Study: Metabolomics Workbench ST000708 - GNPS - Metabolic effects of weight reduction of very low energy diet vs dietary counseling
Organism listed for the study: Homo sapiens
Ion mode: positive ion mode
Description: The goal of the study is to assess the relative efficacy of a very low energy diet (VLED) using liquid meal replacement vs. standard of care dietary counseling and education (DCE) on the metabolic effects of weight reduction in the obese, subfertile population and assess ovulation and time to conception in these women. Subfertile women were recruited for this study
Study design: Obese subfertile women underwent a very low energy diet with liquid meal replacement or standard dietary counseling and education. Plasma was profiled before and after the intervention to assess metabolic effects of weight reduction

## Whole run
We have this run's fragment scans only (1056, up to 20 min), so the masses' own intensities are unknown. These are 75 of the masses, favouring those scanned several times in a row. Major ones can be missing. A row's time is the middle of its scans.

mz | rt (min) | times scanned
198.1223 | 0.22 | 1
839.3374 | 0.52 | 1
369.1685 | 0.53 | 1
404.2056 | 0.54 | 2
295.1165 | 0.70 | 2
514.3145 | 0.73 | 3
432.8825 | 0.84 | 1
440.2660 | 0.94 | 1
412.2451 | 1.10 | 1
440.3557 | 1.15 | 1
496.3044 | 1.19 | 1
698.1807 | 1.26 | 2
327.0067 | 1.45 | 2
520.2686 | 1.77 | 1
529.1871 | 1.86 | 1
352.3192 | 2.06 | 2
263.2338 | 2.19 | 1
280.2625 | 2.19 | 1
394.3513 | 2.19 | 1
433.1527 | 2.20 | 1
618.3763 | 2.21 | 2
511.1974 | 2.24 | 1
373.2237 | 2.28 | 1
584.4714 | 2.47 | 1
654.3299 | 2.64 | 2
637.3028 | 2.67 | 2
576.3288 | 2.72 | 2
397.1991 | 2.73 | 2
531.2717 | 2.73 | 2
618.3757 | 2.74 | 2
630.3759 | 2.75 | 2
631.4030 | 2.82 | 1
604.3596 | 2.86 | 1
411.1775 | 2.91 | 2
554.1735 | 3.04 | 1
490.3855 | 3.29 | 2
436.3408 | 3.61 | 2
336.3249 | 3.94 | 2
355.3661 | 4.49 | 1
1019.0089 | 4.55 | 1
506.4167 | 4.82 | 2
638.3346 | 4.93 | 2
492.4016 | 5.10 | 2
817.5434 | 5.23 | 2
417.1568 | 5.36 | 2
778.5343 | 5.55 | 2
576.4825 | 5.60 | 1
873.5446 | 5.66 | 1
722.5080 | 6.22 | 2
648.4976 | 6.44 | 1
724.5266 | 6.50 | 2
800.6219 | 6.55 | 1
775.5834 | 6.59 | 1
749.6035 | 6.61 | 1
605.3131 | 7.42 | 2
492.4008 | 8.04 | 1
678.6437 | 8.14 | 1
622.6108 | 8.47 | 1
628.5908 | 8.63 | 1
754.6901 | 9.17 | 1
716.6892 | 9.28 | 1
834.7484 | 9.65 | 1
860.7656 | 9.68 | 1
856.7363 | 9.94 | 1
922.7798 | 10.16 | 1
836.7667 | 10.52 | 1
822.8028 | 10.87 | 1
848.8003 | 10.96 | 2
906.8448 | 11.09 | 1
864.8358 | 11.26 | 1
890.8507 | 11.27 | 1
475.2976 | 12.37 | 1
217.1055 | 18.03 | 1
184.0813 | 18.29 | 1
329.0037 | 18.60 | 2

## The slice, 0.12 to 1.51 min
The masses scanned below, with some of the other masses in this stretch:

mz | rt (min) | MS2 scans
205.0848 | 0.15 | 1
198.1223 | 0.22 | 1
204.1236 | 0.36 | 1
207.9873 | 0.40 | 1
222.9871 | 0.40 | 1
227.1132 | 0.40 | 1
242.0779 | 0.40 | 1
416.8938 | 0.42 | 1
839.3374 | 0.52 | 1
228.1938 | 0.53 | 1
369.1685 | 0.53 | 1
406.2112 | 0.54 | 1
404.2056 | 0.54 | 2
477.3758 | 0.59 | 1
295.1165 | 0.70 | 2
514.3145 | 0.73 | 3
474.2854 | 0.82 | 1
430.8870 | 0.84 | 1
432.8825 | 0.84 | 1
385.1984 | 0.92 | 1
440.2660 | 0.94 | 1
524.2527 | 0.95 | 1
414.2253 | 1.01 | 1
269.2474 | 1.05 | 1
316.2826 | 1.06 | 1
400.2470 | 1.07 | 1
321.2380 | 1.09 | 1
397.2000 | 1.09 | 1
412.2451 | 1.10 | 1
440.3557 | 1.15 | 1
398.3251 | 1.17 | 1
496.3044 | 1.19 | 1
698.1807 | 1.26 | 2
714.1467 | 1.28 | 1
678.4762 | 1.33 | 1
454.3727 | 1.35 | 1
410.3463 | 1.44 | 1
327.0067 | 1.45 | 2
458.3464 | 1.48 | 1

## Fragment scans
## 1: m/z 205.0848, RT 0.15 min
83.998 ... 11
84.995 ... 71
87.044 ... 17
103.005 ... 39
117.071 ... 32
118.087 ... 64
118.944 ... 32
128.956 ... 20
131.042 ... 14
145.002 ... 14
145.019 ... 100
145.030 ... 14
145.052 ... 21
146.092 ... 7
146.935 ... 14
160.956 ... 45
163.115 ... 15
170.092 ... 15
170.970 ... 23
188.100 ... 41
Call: By mass alone: 87.044 C4H7O2+.

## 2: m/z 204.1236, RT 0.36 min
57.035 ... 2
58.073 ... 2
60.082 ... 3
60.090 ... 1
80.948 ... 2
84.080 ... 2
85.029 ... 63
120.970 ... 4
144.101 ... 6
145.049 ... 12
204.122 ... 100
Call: Ion formula C9H18NO4+; adduct and structure open. Class: Carboxylic acids and derivatives.
Assigned peaks:
  85.029 C4H5O2+
  144.101 C7H14NO2+ loss of C2H4O2
  145.049 C6H9O4+ loss of C3H9N
  204.122 C9H18NO4+ precursor

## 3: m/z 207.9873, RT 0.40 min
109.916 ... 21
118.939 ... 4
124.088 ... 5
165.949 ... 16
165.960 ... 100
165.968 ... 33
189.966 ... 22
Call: Likely inorganic or metal-containing ion.

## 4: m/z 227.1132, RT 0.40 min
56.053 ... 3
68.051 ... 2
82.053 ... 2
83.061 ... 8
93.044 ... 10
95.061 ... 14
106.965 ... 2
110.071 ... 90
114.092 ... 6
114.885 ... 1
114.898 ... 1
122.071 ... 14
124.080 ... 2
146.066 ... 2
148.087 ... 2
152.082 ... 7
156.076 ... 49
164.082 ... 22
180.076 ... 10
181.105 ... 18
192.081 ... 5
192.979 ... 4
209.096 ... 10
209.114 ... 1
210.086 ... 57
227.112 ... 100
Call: [M+H]+, C9H14N4O3, [nH]1cncc1CC(N=C(O)CCN)C(=O)O, Carnosine [level 2]. Class: Organic acids and derivatives > Peptidomimetics.
Assigned peaks:
  83.061 C4H7N2+ (piece *Cc1cnc[nH]1)
  93.044 C5H5N2+
  95.061 C5H7N2+
  110.071 C5H8N3+ histidine immonium
  122.071 C6H8N3+
  152.082 C7H10N3O+ loss of C2H5NO2
  156.076 C6H10N3O2+ loss of C3H5NO
  164.082 C8H10N3O+ loss of CH5NO2
  180.076 C8H10N3O2+ loss of CH5NO
  210.086 C9H12N3O3+ loss of NH3
  227.112 C9H15N4O3+ precursor

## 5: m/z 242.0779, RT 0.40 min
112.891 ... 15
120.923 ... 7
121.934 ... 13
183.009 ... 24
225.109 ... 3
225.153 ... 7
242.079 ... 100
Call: Ion formula C9H17KNO4+; adduct and structure open. Another ion of the same compound would help confirm this.

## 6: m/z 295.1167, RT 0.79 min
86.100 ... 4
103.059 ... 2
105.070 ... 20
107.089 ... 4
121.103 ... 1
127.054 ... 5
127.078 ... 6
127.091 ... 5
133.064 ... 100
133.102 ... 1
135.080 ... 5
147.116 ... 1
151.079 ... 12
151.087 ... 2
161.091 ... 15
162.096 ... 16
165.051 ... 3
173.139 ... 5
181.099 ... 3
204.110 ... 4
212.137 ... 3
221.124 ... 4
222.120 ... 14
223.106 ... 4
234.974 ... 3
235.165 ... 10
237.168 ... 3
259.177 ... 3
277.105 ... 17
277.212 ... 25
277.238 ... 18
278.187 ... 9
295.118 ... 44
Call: Ion C15H19O6+, likely [M+H]+ of C15H18O6; structure open.
Assigned peaks:
  105.070 C8H9+
  127.054 C10H7+
  133.064 C9H9O+
  135.080 C9H11O+
  277.105 C15H17O5+ loss of H2O
  295.118 C15H19O6+ precursor

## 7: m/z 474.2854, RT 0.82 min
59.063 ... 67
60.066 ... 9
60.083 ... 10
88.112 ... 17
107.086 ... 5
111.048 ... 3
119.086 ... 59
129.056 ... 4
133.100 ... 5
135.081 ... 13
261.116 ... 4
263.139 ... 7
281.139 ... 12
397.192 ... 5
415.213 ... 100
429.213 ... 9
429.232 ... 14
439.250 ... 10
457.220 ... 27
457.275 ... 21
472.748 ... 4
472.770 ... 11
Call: Neutral losses: C3H9N to 415.213. By mass alone: 133.100 C10H13+, 119.086 C9H11+, 88.112 C5H14N+.

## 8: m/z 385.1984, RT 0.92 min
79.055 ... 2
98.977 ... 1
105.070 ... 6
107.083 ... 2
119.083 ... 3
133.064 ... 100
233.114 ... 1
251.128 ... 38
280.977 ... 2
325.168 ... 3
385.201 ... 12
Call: Ion C23H29O5+, likely [M+H]+ of C23H28O5; structure open.
Assigned peaks:
  105.070 C8H9+
  133.064 C9H9O+
  251.128 C14H19O4+
  385.201 C23H29O5+ precursor

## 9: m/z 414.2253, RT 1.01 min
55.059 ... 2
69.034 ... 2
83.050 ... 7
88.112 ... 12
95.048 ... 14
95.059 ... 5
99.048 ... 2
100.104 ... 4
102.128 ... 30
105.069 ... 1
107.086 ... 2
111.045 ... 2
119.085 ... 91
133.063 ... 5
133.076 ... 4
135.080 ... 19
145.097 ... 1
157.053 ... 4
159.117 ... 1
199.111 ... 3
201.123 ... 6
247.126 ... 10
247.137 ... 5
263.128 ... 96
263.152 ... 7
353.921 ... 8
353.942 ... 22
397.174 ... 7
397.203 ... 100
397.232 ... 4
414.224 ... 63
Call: By mass alone: 135.080 C9H11O+, 119.085 C9H11+, 102.128 C6H16N+, 88.112 C5H14N+.

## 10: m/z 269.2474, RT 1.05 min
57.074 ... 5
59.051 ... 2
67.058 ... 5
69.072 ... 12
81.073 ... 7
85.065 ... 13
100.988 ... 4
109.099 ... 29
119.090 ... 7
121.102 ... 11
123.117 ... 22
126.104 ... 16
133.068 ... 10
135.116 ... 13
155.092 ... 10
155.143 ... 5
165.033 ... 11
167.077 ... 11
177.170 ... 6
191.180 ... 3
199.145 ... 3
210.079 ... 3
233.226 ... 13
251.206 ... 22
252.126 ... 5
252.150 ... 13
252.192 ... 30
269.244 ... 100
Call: Neutral losses: 2 H2O to 233.226. By mass alone: 155.143 C10H19O+, 123.117 C9H15+, 85.065 C5H9O+.

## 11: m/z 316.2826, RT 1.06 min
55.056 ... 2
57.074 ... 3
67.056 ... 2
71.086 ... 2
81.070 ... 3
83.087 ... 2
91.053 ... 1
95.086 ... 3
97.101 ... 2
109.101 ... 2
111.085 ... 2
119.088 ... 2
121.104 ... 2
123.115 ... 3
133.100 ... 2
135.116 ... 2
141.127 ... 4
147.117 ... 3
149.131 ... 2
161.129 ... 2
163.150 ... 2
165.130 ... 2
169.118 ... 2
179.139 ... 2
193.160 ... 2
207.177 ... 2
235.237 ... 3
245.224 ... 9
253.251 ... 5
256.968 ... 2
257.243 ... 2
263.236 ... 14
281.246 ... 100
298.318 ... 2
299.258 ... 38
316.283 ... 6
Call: Ion C18H38NO3+, likely [M+NH4]+ of C18H34O3; structure open. Class: Fatty Acyls.
Chance of each structure for C18H34O3 [M+NH4]+:
  0.19 10-Oxooctadecanoic acid, CCCCCCCCC(=O)CCCCCCCCC(=O)O
  0.13 FA 18:1+1O, CCCCCCCCC1OC1CCCCCCCC(=O)O
  0.10 9-Oxooctadecanoic acid, CCCCCCCCCC(=O)CCCCCCCC(=O)O
  0.03 8-oxo-octadecanoic acid, CCCCCCCCCCC(=O)CCCCCCC(=O)O
  0.03 12-Oxooctadecanoic acid, CCCCCCC(=O)CCCCCCCCCCC(=O)O
  0.52 none of these
Assigned peaks:
  245.224 C18H29+
  253.251 C17H33O+ loss of CH5NO2
  263.236 C18H31O+ loss of 2 H2O + NH3
  281.246 C18H33O2+ loss of H2O + NH3
  299.258 C18H35O3+ loss of NH3
  316.283 C18H38NO3+ precursor

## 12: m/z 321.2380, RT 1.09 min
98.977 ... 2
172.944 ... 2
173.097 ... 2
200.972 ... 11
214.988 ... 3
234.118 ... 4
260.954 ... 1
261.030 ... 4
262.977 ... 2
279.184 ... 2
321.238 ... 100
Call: Appears at about the same time as scan 11, and the two masses fit one molecule, C18H34O3, as [M+NH4]+ there and [M+Na]+ here. That would make the ion C18H34NaO3+.

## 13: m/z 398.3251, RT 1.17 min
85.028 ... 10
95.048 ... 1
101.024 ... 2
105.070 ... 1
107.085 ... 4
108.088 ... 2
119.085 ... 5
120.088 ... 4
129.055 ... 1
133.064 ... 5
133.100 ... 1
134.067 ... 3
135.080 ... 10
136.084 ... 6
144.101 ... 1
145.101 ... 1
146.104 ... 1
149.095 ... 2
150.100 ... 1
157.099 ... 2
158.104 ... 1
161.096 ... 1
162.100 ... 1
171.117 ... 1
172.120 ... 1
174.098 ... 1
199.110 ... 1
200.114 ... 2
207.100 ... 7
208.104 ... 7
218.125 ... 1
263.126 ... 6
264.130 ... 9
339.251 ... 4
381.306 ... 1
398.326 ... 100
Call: acylcarnitine; CAR 16:1; C23H43NO4; [M+H]+.
Assigned peaks:
  85.028 C4H5O2+
  105.070 C8H9+
  107.085 C8H11+
  119.085 C9H11+
  129.055 C6H9O3+
  133.064 C9H9O+
  133.100 C10H13+
  135.080 C9H11O+
  144.101 C7H14NO2+
  145.101 C11H13+
  149.095 C10H13O+
  161.096 C11H13O+
  171.117 C13H15+
  199.110 C14H15O+
  207.100 C12H15O3+
  339.251 C20H35O4+ loss of C3H9N
  398.326 C23H44NO4+ precursor

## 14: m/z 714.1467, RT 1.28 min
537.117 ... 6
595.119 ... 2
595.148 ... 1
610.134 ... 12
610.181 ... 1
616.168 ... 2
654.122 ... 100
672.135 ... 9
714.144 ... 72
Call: Candidate ion formulas, none certain: C22H37NO23P+ 0.16.

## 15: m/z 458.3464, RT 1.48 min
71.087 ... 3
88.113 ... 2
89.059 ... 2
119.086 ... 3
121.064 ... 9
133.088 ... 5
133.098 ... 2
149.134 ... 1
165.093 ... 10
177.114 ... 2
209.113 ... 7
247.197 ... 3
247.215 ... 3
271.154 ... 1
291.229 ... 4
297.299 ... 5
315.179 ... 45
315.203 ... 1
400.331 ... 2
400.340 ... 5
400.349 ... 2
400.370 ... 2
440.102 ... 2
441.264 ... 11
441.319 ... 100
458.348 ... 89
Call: Ion C25H48NO6+, likely [M+NH4]+ of C25H44O6; structure open. Class: Benzene and substituted derivatives.
Chance of each structure for C25H44O6 [M+NH4]+:
  0.50 CCCCCCC(C)(C)c1ccc(OCCOCCOCCOCCOCCO)cc1
  0.06 CCCCCCCCCc1ccc(OCCOCCOCCOCCOCCO)cc1
  0.04 CCC(C)CCC(CC)c1ccc(OCCOCCOCCOCCOCCO)cc1
  0.04 CCCCCC(C)(CC)c1ccc(OCCOCCOCCOCCOCCO)cc1
  0.36 none of these
Assigned peaks:
  121.064 C8H9O+
  315.179 C16H27O6+
  400.340 C23H46NO4+ loss of C2H2O2
  441.319 C25H45O6+ loss of NH3
  458.348 C25H48NO6+ precursor

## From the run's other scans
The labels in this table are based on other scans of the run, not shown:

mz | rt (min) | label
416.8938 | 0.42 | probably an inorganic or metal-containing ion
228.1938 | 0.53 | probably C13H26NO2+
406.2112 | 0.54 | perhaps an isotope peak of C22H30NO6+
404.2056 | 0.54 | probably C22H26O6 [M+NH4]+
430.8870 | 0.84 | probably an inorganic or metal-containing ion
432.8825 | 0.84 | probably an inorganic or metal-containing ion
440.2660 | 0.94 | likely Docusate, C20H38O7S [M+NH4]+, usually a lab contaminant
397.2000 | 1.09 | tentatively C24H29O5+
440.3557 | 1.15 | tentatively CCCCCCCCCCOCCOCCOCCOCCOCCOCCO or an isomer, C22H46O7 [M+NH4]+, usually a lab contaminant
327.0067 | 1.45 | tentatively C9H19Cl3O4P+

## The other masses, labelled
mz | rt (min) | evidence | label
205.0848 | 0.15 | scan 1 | unlabelled
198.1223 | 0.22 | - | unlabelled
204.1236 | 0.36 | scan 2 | C9H18NO4+
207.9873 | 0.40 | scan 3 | probably an inorganic or metal-containing ion
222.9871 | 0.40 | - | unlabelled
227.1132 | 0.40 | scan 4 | putatively Carnosine, C9H14N4O3 [M+H]+
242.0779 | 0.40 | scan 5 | probably C9H17KNO4+
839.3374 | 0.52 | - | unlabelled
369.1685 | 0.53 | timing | probably [M+H-H2O]+ of the molecule that gives 404.2056 (C22H26O6)
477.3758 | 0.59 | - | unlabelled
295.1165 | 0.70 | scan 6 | probably C15H18O6 [M+H]+
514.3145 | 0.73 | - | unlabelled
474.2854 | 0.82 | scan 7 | unlabelled
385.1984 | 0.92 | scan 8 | probably C23H28O5 [M+H]+
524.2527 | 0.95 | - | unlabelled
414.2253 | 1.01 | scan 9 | unlabelled
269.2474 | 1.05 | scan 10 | unlabelled
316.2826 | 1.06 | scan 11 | probably C18H34O3 [M+NH4]+
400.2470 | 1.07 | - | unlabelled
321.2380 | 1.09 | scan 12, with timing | probably [M+Na]+ of the molecule that gives 316.2826 (C18H34O3)
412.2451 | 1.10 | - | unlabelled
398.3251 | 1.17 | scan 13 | CAR 16:1, C23H43NO4 [M+H]+
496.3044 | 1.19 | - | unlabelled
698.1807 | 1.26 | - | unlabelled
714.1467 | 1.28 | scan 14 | unlabelled
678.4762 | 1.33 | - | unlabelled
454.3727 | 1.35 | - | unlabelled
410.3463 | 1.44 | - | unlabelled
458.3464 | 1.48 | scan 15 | probably C25H44O6 [M+NH4]+

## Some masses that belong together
- At 0.54 min, 2 masses probably come from one molecule, C22H26O6: 404.2056 [M+NH4]+ and 369.1685 [M+H-H2O]+.
- At 1.06 min, 2 masses probably come from one molecule, C18H34O3: 316.2826 [M+NH4]+ and 321.2380 [M+Na]+.